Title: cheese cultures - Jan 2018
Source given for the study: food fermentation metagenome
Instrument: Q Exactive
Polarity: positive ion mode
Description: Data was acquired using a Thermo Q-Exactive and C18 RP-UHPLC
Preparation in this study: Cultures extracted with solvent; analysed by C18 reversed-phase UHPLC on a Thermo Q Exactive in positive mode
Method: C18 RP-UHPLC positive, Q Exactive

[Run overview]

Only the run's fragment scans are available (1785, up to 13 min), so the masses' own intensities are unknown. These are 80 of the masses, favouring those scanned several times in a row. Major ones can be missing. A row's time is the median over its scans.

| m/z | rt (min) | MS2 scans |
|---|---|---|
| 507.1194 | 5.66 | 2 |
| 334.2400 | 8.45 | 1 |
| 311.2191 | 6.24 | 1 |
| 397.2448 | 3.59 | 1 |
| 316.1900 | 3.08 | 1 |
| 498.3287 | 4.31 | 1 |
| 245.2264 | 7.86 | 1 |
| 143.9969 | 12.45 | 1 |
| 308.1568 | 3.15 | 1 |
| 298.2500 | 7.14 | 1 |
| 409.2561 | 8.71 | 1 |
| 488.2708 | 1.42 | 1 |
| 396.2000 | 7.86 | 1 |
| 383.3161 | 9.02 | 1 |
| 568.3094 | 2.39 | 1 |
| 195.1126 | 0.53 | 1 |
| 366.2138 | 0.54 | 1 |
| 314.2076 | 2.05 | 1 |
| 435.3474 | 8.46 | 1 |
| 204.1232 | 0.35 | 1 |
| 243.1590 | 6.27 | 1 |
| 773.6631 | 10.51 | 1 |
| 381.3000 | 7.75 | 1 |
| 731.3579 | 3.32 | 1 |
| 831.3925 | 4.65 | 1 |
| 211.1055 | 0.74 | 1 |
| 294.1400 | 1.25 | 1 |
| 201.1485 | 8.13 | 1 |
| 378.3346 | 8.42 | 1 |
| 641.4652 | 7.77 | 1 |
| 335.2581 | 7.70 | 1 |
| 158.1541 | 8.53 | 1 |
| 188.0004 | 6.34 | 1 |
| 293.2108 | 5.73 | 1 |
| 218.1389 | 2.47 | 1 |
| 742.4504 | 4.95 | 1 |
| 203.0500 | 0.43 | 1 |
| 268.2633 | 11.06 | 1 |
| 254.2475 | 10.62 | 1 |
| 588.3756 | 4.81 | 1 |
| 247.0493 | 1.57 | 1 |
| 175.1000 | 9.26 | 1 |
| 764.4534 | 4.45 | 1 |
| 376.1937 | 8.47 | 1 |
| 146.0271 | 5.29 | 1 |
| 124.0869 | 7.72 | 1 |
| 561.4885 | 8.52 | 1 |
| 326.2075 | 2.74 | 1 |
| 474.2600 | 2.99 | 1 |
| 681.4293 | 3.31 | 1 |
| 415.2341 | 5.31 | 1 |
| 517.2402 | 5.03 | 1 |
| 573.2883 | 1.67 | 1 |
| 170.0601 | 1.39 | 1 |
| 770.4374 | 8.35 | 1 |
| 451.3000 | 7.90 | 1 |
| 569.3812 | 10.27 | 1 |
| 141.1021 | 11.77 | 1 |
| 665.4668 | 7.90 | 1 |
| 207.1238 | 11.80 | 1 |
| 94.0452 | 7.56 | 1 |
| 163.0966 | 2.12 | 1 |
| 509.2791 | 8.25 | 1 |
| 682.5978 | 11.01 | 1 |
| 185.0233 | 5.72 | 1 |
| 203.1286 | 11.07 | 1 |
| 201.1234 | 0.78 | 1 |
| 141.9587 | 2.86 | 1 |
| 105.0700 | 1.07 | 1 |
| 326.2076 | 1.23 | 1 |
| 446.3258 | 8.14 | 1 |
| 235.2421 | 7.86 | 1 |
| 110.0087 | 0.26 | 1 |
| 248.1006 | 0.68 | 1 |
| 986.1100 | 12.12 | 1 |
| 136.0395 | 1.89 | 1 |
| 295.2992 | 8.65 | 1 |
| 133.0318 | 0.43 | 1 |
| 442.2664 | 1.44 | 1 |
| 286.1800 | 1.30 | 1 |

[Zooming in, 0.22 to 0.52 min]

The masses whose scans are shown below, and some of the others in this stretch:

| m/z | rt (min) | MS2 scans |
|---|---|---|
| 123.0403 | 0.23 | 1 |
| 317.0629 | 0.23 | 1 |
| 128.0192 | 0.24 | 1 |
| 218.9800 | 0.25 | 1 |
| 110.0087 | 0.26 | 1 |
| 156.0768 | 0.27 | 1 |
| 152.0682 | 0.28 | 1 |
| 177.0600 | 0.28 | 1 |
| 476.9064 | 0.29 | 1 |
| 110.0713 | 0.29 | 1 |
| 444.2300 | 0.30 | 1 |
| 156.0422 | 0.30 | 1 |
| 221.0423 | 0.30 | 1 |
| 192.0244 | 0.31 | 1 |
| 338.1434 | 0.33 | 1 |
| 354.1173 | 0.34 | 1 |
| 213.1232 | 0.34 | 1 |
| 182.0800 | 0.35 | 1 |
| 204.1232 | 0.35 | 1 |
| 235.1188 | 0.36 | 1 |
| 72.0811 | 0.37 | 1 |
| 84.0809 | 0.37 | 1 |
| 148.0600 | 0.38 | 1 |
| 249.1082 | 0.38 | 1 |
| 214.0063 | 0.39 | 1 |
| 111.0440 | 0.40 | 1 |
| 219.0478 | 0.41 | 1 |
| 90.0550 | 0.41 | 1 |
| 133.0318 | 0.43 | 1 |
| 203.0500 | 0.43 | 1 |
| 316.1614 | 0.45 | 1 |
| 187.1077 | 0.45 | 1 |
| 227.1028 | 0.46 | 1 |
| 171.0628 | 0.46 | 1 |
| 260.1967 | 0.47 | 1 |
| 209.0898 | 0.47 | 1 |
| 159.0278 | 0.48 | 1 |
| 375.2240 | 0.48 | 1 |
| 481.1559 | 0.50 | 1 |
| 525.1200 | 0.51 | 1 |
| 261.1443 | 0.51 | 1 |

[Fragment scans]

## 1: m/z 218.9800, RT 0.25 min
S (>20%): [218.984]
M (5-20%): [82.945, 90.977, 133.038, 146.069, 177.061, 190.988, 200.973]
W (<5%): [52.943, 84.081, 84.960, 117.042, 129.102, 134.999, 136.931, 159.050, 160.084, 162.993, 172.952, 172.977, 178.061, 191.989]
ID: Likely inorganic or metal-containing ion. A better scan would help confirm this.

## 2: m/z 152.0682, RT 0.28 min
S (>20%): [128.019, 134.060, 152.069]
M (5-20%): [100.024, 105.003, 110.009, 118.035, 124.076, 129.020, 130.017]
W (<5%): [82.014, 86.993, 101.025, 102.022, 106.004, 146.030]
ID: Tentative composition C8H10NO2+.
Possible structures for C8H11NO3 [M+H-H2O]+ (probability): 0.12 pyridoxine, Cc1ncc(CO)c(CO)c1O | 0.88 not listed
Peak formulas, by exact mass: 124.076 C7H10NO+ | 134.060 C8H8NO+ | 152.069 precursor

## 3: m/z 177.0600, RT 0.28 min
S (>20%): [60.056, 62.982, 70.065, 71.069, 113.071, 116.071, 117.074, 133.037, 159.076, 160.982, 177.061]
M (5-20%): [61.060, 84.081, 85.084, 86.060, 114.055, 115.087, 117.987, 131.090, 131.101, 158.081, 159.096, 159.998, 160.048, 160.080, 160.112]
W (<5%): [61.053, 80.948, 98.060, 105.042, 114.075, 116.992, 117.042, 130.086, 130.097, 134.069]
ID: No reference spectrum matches. No confident formula.

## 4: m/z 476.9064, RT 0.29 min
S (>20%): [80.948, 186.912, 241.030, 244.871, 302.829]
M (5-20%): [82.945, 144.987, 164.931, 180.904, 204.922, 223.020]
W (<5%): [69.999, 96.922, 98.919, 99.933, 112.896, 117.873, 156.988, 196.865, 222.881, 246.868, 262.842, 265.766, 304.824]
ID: Likely inorganic or metal-containing ion.

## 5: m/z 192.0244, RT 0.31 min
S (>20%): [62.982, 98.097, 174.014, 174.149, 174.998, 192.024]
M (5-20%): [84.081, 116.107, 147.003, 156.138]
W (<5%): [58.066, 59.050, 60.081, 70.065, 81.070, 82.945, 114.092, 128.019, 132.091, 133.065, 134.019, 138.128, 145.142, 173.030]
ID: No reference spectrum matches. No confident formula. Precursor loses NH3 to 174.998, H2O to 174.014, CH3NO to 147.003, C5H7NO3 to 62.982.

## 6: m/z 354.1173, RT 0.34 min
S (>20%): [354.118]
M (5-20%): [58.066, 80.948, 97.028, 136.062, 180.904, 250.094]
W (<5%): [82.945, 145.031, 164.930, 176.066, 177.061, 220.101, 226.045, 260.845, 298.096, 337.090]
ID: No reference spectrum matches. Ranked ion formulas (unconfirmed): C15H17N5NaO4+, score 0.11. Small ions: 136.062 C5H6N5+, 97.028 C5H5O2+, 58.066 C3H8N+. Often a marker: 136.062 (protonated adenine); isomers are possible.

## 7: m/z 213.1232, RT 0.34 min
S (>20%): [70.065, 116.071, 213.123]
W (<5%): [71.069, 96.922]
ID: [M+H]+ of C10H16N2O3; a weak lead is Pro-Pro, O=C(O)C1CCCN1C(=O)C1CCCN1 or something close to it. Likely class: Carboxylic acids and derivatives.
Possible structures for C10H16N2O3 [M+H]+ (probability): 0.48 Pro-Pro, O=C(O)C1CCCN1C(=O)C1CCCN1 | 0.52 not listed
Peak formulas, by exact mass: 70.065 C4H8N+ | 116.071 C5H10NO2+ | 213.123 precursor

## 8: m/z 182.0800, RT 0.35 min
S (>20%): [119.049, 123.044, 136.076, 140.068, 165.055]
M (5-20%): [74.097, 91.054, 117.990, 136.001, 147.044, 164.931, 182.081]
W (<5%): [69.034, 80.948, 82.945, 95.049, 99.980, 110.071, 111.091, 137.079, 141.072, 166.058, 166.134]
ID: [M+H]+ of C9H11NO3; best candidate, uncertain: Tyrosine, NC(Cc1ccc(O)cc1)C(=O)O. Likely class: Carboxylic acids and derivatives.
Possible structures for C9H11NO3 [M+H]+ (probability): 0.60 Tyrosine, NC(Cc1ccc(O)cc1)C(=O)O | 0.40 not listed
Peak formulas, by exact mass: 91.054 C7H7+ | 119.049 C8H7O+ | 123.044 C7H7O2+ | 136.076 C8H10NO+ | 147.044 C9H7O2+ | 165.055 C9H9O3+ | 182.081 precursor

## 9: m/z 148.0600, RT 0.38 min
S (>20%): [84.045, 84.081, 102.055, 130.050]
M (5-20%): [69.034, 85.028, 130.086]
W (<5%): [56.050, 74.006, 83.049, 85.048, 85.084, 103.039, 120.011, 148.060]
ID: [M+H]+ of C5H9NO4. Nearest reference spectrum glutamic acid, NC(CCC(=O)O)C(=O)O; the fit is partial, so an isomer is as likely. Compound class: Carboxylic acids and derivatives.
Peak formulas, by exact mass: 56.050 C3H6N+ | 84.045 C4H6NO+ | 85.028 C4H5O2+ | 102.055 C4H8NO2+ | 130.050 C5H8NO3+ | 148.060 precursor

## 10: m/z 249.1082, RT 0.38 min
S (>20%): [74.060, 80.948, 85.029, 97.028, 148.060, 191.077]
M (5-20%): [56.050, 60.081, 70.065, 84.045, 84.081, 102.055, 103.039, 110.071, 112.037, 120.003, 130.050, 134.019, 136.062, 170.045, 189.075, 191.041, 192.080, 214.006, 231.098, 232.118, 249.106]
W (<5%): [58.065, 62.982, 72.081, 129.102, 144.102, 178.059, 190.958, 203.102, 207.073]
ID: Likely formula C9H16N2O6 ([M+H]+, ion C9H17N2O6+). Likely class: Carboxylic acids and derivatives.
Possible structures for C9H16N2O6 [M+H]+ (probability): 0.22 Thr-Glu, CC(O)C(N)C(=O)NC(CCC(=O)O)C(=O)O | 0.04 gamma-glutamylthreonine, CC(O)C(NC(=O)CCC(N)C(=O)O)C(=O)O | 0.74 not listed
Peak formulas, by exact mass: 56.050 C3H6N+ | 60.081 C3H10N+ | 70.065 C4H8N+ | 72.081 C4H10N+ | 74.060 C3H8NO+ | 84.045 C4H6NO+ | 84.081 C5H10N+ | 85.029 C4H5O2+ | 97.028 C5H5O2+ | 102.055 C4H8NO2+ | 103.039 C4H7O3+ | 130.050 C5H8NO3+ | 148.060 C5H10NO4+ | 170.045 C7H8NO4+ | 189.075 C8H13O5+ | 203.102 C8H15N2O4+ | 231.098 C9H15N2O5+ | 249.106 precursor

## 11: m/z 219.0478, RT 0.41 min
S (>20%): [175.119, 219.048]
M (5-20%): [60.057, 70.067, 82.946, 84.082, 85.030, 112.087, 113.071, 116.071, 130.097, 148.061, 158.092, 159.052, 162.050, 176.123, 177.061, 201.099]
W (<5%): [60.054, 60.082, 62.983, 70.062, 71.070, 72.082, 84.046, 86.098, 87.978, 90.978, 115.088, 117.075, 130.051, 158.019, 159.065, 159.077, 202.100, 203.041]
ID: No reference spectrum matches. No confident formula.

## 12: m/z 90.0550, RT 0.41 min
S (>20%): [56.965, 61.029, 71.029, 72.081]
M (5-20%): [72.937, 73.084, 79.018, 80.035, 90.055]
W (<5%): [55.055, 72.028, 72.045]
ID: Ion formula C3H8NO2+; adduct and structure open. Much of the strong signal is not assigned to this ion.

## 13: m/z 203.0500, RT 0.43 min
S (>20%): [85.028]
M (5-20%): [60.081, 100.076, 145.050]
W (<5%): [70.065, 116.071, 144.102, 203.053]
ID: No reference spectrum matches. No confident formula. Small ions: 100.076 C5H10NO+, 85.028 C4H5O2+, 60.081 C3H10N+. Often a marker: 85.028 (the acylcarnitine marker); isomers are possible.

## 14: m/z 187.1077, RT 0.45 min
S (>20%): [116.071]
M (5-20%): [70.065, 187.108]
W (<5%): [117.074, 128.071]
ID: [M+H]+ of C8H14N2O3; probably Alanyl-proline, CC(N)C(=O)N1CCCC1C(=O)O or a near isomer. Likely class: Carboxylic acids and derivatives.
Peak formulas, by exact mass: 70.065 C4H8N+ | 116.071 C5H10NO2+ | 187.108 precursor

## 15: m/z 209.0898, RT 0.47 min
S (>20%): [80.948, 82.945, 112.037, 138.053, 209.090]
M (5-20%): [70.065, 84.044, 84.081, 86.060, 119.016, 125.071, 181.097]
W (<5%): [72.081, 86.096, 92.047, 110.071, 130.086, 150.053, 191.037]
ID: Appears at about the same time as scan 14, and the two masses fit one molecule, C8H14N2O3, as [M+H]+ there and [M+Na]+ here. That would make the ion C8H14N2NaO3+.
Possible structures for C8H14N2O3 [M+Na]+ (probability): 0.46 Alanyl-proline, CC(N)C(=O)N1CCCC1C(=O)O | 0.54 not listed
Peak formulas, by exact mass: 70.065 C4H8N+ | 84.044 C4H6NO+ | 84.081 C5H10N+ | 86.060 C4H8NO+ | 86.096 C5H12N+ | 112.037 C3H7NNaO2+ | 125.071 C6H9N2O+ | 138.053 C5H9NNaO2+ | 150.053 C6H9NNaO2+ | 209.090 precursor

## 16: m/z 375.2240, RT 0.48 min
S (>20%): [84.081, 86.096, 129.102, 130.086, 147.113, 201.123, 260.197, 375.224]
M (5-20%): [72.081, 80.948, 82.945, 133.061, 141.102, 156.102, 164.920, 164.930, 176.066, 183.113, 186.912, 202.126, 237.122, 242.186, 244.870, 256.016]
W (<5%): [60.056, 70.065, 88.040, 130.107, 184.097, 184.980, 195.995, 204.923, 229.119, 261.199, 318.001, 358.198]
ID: [M+H]+ of C16H30N4O6; a weak lead is aspartylisoleucyllysine, CCC(C)C(NC(=O)C(N)CC(=O)O)C(=O)NC(CCCCN)C(=O)O or something close to it. Likely class: Polypeptides.
Possible structures for C16H30N4O6 [M+H]+ (probability): 0.06 aspartylisoleucyllysine, CCC(C)C(NC(=O)C(N)CC(=O)O)C(=O)NC(CCCCN)C(=O)O | 0.04 aspartylleucyllysine, CC(C)CC(NC(=O)C(N)CC(=O)O)C(=O)NC(CCCCN)C(=O)O | 0.90 not listed
Peak formulas, by exact mass: 72.081 C4H10N+ | 84.081 C5H10N+ | 86.096 C5H12N+ | 88.040 C3H6NO2+ | 129.102 C6H13N2O+ | 130.086 C6H12NO2+ | 133.061 C4H9N2O3+ | 141.102 C7H13N2O+ | 147.113 C6H15N2O2+ | 156.102 C8H14NO2+ | 183.113 C9H15N2O2+ | 201.123 C9H17N2O3+ | 229.119 C10H17N2O4+ | 242.186 C12H24N3O2+ | 260.197 C12H26N3O3+ | 375.224 precursor

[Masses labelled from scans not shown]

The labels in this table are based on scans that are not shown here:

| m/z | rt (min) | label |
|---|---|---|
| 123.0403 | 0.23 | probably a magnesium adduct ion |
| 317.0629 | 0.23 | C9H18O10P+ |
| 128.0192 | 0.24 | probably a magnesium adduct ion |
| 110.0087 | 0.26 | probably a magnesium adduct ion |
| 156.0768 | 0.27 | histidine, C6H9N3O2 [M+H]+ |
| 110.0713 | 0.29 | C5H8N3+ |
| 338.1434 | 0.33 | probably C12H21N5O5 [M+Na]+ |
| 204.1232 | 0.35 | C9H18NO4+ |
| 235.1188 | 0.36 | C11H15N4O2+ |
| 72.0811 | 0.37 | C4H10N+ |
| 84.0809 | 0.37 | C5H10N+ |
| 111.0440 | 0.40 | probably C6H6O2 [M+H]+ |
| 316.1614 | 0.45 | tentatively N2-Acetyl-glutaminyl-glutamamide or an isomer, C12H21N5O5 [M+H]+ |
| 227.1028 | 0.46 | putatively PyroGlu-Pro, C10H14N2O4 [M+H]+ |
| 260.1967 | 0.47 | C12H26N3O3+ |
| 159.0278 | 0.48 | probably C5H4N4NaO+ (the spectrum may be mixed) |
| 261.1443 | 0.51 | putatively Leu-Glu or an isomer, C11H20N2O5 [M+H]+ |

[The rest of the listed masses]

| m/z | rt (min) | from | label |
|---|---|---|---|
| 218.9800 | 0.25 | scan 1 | probably an inorganic or metal-containing ion |
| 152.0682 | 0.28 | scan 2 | tentatively C8H10NO2+ |
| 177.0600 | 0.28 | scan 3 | unknown |
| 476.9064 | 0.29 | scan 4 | probably an inorganic or metal-containing ion |
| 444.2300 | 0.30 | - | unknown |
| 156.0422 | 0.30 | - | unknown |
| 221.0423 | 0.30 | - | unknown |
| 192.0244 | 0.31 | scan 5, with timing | probably [M+2Na-H]+ of the molecule that gives 148.0600 (tentatively glutamic acid or an isomer) |
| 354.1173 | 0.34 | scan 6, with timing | probably [M+K]+ of the molecule that gives 338.1434 (C12H21N5O5) |
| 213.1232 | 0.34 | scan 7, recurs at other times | tentatively Pro-Pro or an isomer, C10H16N2O3 [M+H]+ (perhaps background, or a peak's tail) |
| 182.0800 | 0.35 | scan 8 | tentatively Tyrosine, C9H11NO3 [M+H]+ |
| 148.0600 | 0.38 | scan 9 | tentatively glutamic acid or an isomer, C5H9NO4 [M+H]+ |
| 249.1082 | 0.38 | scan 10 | probably C9H16N2O6 [M+H]+ |
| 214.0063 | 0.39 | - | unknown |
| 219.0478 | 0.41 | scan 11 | unknown |
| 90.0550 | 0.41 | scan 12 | probably C3H8NO2+ (the spectrum may be mixed) |
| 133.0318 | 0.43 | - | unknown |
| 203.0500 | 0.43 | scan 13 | unknown |
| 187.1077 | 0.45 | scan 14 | likely Alanyl-proline or an isomer, C8H14N2O3 [M+H]+ |
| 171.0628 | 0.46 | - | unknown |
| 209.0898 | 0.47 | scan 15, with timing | probably [M+Na]+ of the molecule that gives 187.1077 (likely Alanyl-proline or an isomer) |
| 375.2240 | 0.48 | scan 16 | tentatively aspartylisoleucyllysine or an isomer, C16H30N4O6 [M+H]+ |
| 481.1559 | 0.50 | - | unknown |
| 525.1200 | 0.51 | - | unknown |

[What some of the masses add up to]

- At 0.33 min, 2 masses probably come from one molecule, C12H21N5O5: 338.1434 [M+Na]+ and 354.1173 [M+K]+.
- At 0.38 min, 2 masses probably come from one molecule, tentatively glutamic acid or an isomer (C5H9NO4): 148.0600 [M+H]+ and 192.0244 [M+2Na-H]+.
- At 0.45 min, 2 masses probably come from one molecule, likely Alanyl-proline or an isomer (C8H14N2O3): 187.1077 [M+H]+ and 209.0898 [M+Na]+.